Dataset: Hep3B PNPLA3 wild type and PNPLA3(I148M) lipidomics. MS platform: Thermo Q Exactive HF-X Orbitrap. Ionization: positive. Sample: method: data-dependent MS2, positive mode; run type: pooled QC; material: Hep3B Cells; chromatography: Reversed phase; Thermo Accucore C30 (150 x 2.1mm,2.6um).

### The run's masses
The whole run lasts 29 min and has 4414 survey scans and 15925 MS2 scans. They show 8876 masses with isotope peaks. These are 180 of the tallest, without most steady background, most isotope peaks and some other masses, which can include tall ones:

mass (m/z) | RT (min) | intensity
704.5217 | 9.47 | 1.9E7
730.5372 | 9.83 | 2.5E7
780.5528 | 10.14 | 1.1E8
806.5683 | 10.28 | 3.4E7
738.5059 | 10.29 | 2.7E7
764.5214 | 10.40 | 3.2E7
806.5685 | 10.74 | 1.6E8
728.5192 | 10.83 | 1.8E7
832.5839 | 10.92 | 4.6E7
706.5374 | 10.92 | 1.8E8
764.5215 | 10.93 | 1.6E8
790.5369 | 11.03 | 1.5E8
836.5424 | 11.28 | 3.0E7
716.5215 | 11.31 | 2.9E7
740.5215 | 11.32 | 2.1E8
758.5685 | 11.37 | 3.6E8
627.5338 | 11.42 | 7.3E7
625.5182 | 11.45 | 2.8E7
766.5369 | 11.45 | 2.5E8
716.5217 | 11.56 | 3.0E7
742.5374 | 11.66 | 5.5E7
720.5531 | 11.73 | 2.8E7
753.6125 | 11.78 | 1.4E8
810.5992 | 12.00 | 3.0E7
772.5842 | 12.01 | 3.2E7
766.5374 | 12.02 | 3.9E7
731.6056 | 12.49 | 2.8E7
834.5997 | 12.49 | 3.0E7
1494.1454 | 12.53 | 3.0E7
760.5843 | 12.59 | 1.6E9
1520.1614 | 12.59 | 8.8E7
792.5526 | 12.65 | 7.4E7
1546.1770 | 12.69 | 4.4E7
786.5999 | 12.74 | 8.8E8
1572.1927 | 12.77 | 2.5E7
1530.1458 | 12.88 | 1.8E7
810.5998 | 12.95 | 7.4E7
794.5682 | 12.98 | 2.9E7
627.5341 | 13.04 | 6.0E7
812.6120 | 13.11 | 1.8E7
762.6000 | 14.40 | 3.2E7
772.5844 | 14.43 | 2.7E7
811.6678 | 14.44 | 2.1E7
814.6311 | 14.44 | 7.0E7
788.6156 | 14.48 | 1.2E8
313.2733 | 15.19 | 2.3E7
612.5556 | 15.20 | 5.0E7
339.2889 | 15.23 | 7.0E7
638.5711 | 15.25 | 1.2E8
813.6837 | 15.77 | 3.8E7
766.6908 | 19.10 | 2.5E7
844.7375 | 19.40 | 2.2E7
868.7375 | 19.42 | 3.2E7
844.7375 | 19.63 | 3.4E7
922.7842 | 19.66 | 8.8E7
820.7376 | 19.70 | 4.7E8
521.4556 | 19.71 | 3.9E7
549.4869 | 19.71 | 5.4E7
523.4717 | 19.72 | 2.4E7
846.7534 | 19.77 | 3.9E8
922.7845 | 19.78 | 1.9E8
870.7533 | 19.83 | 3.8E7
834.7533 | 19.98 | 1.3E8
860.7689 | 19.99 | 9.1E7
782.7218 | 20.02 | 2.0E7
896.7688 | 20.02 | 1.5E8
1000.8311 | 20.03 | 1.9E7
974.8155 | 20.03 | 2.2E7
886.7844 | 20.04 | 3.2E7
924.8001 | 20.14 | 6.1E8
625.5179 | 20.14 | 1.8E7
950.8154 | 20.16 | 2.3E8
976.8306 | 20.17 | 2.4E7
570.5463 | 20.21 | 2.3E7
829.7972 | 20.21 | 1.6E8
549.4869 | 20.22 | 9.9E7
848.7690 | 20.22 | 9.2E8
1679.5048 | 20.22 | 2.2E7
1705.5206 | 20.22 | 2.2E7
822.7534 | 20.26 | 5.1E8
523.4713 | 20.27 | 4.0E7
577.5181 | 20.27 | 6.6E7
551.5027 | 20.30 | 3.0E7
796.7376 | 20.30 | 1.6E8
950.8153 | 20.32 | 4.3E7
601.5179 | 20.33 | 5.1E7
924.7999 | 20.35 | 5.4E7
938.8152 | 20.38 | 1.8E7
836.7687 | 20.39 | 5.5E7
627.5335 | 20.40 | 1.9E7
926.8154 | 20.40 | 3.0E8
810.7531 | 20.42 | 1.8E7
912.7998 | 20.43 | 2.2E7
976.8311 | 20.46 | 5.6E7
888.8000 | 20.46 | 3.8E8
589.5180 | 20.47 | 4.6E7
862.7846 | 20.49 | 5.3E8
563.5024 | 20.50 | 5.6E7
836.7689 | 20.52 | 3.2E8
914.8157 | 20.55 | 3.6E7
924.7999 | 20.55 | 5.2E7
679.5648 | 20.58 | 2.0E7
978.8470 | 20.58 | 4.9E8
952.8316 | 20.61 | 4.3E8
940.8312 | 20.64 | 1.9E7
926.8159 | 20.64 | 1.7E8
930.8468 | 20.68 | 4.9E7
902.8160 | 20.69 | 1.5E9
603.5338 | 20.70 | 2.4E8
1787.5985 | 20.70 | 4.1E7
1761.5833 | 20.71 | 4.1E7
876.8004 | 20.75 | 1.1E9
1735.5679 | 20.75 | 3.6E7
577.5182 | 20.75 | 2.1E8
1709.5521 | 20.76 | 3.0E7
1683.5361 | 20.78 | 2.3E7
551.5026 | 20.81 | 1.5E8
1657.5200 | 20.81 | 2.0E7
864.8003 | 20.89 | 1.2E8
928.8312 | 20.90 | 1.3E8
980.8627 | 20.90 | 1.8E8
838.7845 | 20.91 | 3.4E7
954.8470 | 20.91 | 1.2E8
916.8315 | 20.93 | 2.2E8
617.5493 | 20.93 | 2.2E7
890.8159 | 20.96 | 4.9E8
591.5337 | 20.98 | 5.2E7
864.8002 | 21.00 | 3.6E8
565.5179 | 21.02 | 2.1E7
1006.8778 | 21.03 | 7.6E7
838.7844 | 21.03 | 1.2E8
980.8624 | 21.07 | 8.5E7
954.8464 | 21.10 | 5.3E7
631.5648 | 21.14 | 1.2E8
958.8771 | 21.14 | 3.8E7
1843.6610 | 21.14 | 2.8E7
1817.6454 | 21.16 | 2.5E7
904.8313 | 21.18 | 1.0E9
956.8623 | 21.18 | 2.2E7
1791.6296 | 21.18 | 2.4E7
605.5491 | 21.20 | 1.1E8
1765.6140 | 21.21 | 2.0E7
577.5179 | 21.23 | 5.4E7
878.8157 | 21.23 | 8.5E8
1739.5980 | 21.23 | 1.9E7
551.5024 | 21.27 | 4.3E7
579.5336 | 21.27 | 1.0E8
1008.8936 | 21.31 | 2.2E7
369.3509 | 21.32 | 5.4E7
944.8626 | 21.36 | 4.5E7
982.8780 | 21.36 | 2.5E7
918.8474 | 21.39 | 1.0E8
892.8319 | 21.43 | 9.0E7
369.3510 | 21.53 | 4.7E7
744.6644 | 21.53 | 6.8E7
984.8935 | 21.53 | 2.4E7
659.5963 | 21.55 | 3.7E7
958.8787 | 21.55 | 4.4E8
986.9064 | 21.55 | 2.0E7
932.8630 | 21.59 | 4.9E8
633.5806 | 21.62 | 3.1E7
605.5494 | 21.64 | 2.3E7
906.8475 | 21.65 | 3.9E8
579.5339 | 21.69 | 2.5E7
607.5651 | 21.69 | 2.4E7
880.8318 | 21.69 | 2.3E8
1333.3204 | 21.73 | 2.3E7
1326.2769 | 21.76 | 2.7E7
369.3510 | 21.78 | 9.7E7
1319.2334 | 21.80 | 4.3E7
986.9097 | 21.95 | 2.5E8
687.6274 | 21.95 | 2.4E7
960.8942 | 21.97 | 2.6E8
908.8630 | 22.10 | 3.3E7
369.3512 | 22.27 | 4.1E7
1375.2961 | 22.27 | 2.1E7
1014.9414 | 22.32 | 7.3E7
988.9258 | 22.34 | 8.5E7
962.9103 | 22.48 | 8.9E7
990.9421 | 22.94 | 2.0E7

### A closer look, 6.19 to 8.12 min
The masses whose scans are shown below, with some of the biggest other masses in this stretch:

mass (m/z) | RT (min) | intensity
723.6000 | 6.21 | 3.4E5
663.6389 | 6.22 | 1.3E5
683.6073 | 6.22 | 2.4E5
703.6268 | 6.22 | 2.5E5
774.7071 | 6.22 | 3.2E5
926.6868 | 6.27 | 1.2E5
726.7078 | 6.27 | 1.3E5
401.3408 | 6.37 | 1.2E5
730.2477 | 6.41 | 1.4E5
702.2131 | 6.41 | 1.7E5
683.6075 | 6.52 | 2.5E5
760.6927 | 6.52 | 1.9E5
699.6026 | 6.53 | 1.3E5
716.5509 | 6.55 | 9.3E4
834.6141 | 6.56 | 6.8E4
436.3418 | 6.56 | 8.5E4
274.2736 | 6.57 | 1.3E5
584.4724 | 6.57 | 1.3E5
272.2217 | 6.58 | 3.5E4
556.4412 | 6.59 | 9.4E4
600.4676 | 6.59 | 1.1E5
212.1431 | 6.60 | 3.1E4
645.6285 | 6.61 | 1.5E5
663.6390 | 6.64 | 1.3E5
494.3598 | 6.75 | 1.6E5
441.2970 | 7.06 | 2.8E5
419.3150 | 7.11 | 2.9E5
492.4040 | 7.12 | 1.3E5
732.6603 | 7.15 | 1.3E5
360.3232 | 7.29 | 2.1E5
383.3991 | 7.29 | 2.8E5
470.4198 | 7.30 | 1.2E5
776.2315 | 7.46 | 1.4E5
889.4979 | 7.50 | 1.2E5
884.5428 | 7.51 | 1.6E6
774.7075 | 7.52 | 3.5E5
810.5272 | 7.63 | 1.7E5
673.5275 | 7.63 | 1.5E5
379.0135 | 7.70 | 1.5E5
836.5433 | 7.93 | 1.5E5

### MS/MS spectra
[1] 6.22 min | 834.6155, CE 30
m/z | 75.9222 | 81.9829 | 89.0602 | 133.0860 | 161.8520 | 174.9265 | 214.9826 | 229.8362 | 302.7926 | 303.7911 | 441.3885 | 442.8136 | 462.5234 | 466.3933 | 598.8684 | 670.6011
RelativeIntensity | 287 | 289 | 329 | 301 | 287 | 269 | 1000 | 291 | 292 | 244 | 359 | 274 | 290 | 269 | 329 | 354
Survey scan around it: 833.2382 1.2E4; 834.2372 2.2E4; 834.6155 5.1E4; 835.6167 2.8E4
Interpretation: No confident match or formula.

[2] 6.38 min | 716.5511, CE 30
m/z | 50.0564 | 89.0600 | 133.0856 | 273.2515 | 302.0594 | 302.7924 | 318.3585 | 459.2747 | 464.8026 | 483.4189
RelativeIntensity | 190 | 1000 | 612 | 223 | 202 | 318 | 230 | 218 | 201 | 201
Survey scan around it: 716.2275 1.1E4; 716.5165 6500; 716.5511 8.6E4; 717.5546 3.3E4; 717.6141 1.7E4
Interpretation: Tentative composition C36H78NO12+.

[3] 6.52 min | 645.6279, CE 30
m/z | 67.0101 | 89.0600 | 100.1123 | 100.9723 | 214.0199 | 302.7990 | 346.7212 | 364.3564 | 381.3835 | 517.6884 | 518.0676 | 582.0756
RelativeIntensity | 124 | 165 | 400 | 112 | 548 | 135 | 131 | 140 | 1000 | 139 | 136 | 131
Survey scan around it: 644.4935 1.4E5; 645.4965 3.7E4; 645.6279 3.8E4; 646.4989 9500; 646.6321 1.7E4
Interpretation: Tentative composition C42H81N2O2+.

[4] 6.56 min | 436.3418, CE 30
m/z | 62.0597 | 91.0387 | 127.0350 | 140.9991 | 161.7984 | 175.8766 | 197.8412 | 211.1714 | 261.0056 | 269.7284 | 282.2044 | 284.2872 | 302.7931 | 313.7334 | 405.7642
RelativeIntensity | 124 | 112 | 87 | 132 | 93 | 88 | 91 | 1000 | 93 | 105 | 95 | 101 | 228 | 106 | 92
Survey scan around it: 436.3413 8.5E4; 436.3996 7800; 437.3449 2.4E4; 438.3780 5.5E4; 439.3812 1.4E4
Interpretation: Tentative composition C26H46NO4+. This ion alone may not settle the call. Much of the strong signal is not assigned to this ion.

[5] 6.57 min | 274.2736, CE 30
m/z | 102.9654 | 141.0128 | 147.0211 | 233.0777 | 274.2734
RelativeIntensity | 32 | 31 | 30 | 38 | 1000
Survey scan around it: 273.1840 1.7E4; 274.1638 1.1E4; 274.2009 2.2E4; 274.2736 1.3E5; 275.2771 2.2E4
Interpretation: Tentative composition C16H36NO2+. A better scan would help confirm this.

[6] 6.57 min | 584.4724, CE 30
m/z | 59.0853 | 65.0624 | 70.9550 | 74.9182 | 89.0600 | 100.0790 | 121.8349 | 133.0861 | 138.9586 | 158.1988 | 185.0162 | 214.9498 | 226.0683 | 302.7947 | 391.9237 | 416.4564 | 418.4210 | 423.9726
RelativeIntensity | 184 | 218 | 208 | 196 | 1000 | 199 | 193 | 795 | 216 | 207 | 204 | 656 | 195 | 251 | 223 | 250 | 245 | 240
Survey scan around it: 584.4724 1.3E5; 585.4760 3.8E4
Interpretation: C30H66NO9+; most likely C30H62O9 as [M+NH4]+. No structure assigned.

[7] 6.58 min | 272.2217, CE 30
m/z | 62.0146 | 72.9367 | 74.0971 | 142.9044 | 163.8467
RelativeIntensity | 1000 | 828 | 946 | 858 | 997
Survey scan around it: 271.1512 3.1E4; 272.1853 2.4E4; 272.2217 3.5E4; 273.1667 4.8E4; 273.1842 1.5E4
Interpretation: Composition C15H30NO3+; not identified further. Much of the strong signal is not assigned to this ion.

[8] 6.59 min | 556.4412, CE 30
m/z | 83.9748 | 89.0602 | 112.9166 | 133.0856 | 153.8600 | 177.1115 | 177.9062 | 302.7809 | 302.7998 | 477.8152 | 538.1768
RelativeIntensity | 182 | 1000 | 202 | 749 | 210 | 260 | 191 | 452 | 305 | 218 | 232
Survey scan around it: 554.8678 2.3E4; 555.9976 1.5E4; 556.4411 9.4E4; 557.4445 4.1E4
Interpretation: C28H62NO9+; most likely C28H58O9 as [M+NH4]+. No structure assigned.

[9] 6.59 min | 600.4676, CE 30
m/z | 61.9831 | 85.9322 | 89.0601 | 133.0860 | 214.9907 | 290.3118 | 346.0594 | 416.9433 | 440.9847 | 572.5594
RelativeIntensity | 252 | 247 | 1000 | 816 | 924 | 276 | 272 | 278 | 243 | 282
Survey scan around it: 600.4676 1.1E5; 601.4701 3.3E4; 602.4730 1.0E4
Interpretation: [M+NH4]+ of C30H62O10; a weak lead is Polidocanol, CCCCCCCCCCCCOCCOCCOCCOCCOCCOCCOCCOCCOCCO or something close to it.

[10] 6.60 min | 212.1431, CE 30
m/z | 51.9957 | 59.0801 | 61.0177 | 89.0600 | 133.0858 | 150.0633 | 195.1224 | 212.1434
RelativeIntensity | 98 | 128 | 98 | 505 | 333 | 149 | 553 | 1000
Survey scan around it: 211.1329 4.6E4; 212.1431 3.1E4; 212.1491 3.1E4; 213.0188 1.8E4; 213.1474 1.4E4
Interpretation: Unknown. The spectrum may be mixed.

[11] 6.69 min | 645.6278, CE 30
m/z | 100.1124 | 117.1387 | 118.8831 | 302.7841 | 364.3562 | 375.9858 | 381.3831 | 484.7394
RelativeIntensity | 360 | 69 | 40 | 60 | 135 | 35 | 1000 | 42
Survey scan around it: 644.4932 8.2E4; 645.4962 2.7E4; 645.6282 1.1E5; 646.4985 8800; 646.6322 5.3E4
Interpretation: Composition C42H81N2O2+; not identified further.

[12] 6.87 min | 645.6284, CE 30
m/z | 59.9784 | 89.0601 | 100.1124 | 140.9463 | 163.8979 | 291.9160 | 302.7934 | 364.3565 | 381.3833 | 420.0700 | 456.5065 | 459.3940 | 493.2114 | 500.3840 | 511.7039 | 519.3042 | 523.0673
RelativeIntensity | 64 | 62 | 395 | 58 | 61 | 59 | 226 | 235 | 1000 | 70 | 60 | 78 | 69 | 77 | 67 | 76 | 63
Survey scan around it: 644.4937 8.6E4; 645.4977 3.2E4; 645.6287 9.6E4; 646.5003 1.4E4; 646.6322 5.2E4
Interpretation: No annotation.

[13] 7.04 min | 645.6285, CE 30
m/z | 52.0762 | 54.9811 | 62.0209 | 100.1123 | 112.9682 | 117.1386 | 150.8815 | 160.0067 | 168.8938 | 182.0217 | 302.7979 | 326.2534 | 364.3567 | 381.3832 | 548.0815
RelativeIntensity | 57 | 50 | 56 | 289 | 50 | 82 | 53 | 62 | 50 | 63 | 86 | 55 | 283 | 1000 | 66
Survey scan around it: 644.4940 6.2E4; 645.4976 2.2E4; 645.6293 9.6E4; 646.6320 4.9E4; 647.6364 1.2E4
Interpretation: Unknown.

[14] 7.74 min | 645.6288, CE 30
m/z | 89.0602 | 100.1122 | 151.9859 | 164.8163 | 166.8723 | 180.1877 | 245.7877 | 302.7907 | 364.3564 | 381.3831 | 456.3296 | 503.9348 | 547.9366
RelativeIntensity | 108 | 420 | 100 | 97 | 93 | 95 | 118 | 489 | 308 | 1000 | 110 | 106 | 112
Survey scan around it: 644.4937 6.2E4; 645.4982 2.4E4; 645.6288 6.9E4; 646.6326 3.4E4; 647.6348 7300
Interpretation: Tentative composition C42H81N2O2+.

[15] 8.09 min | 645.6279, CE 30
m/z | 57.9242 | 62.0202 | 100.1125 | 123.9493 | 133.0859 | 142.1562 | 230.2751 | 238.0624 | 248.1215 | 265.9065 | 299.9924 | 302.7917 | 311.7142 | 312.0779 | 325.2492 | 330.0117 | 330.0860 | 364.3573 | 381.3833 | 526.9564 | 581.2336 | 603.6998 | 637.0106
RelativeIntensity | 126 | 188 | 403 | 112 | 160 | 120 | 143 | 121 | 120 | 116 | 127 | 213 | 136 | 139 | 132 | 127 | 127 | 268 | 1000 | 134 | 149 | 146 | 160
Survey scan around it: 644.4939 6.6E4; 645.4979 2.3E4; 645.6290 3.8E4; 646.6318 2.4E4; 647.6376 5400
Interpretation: Tentative composition C42H81N2O2+. Much of the strong signal is not assigned to this ion.

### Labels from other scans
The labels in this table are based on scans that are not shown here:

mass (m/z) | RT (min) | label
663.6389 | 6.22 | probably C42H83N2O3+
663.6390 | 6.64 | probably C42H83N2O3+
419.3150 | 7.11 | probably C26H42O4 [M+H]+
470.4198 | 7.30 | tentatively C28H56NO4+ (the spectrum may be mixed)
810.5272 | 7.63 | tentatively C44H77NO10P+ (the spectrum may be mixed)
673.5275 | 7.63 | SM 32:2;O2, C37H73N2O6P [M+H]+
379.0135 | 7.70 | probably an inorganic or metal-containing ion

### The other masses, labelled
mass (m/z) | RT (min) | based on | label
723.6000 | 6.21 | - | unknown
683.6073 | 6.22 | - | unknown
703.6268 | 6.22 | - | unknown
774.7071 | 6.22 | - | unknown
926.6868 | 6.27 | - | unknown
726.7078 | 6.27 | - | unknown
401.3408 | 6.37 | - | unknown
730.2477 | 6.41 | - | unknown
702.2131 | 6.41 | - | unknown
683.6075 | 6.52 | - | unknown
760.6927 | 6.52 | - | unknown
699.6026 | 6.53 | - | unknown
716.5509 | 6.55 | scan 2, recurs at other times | tentatively C36H78NO12+ (perhaps background, or a peak's tail)
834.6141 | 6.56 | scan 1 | unknown
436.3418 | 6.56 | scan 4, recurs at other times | tentatively C26H46NO4+ (the spectrum may be mixed) (perhaps background, or a peak's tail)
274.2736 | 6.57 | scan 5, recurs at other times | tentatively C16H36NO2+ (perhaps background, or a peak's tail)
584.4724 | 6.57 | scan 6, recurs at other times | probably C30H62O9 [M+NH4]+ (perhaps background, or a peak's tail)
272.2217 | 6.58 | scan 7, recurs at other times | probably C15H30NO3+ (the spectrum may be mixed) (perhaps background, or a peak's tail)
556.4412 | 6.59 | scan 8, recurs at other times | probably C28H58O9 [M+NH4]+ (perhaps background, or a peak's tail)
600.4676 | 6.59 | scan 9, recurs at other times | tentatively Polidocanol or an isomer, C30H62O10 [M+NH4]+, usually a lab contaminant (perhaps background, or a peak's tail)
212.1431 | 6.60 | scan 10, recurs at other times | unknown (perhaps background, or a peak's tail)
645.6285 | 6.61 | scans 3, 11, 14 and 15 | tentatively C42H81N2O2+
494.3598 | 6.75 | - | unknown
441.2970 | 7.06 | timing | probably [M+Na]+ of the molecule that gives 419.3150 (C26H42O4)
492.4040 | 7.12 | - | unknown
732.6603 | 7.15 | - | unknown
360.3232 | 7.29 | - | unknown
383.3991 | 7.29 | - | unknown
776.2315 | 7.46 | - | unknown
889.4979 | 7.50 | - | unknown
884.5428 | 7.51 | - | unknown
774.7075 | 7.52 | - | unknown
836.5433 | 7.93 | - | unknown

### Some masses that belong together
- At 7.11 min, 2 masses probably come from one molecule, C26H42O4: 419.3150 [M+H]+ and 441.2970 [M+Na]+.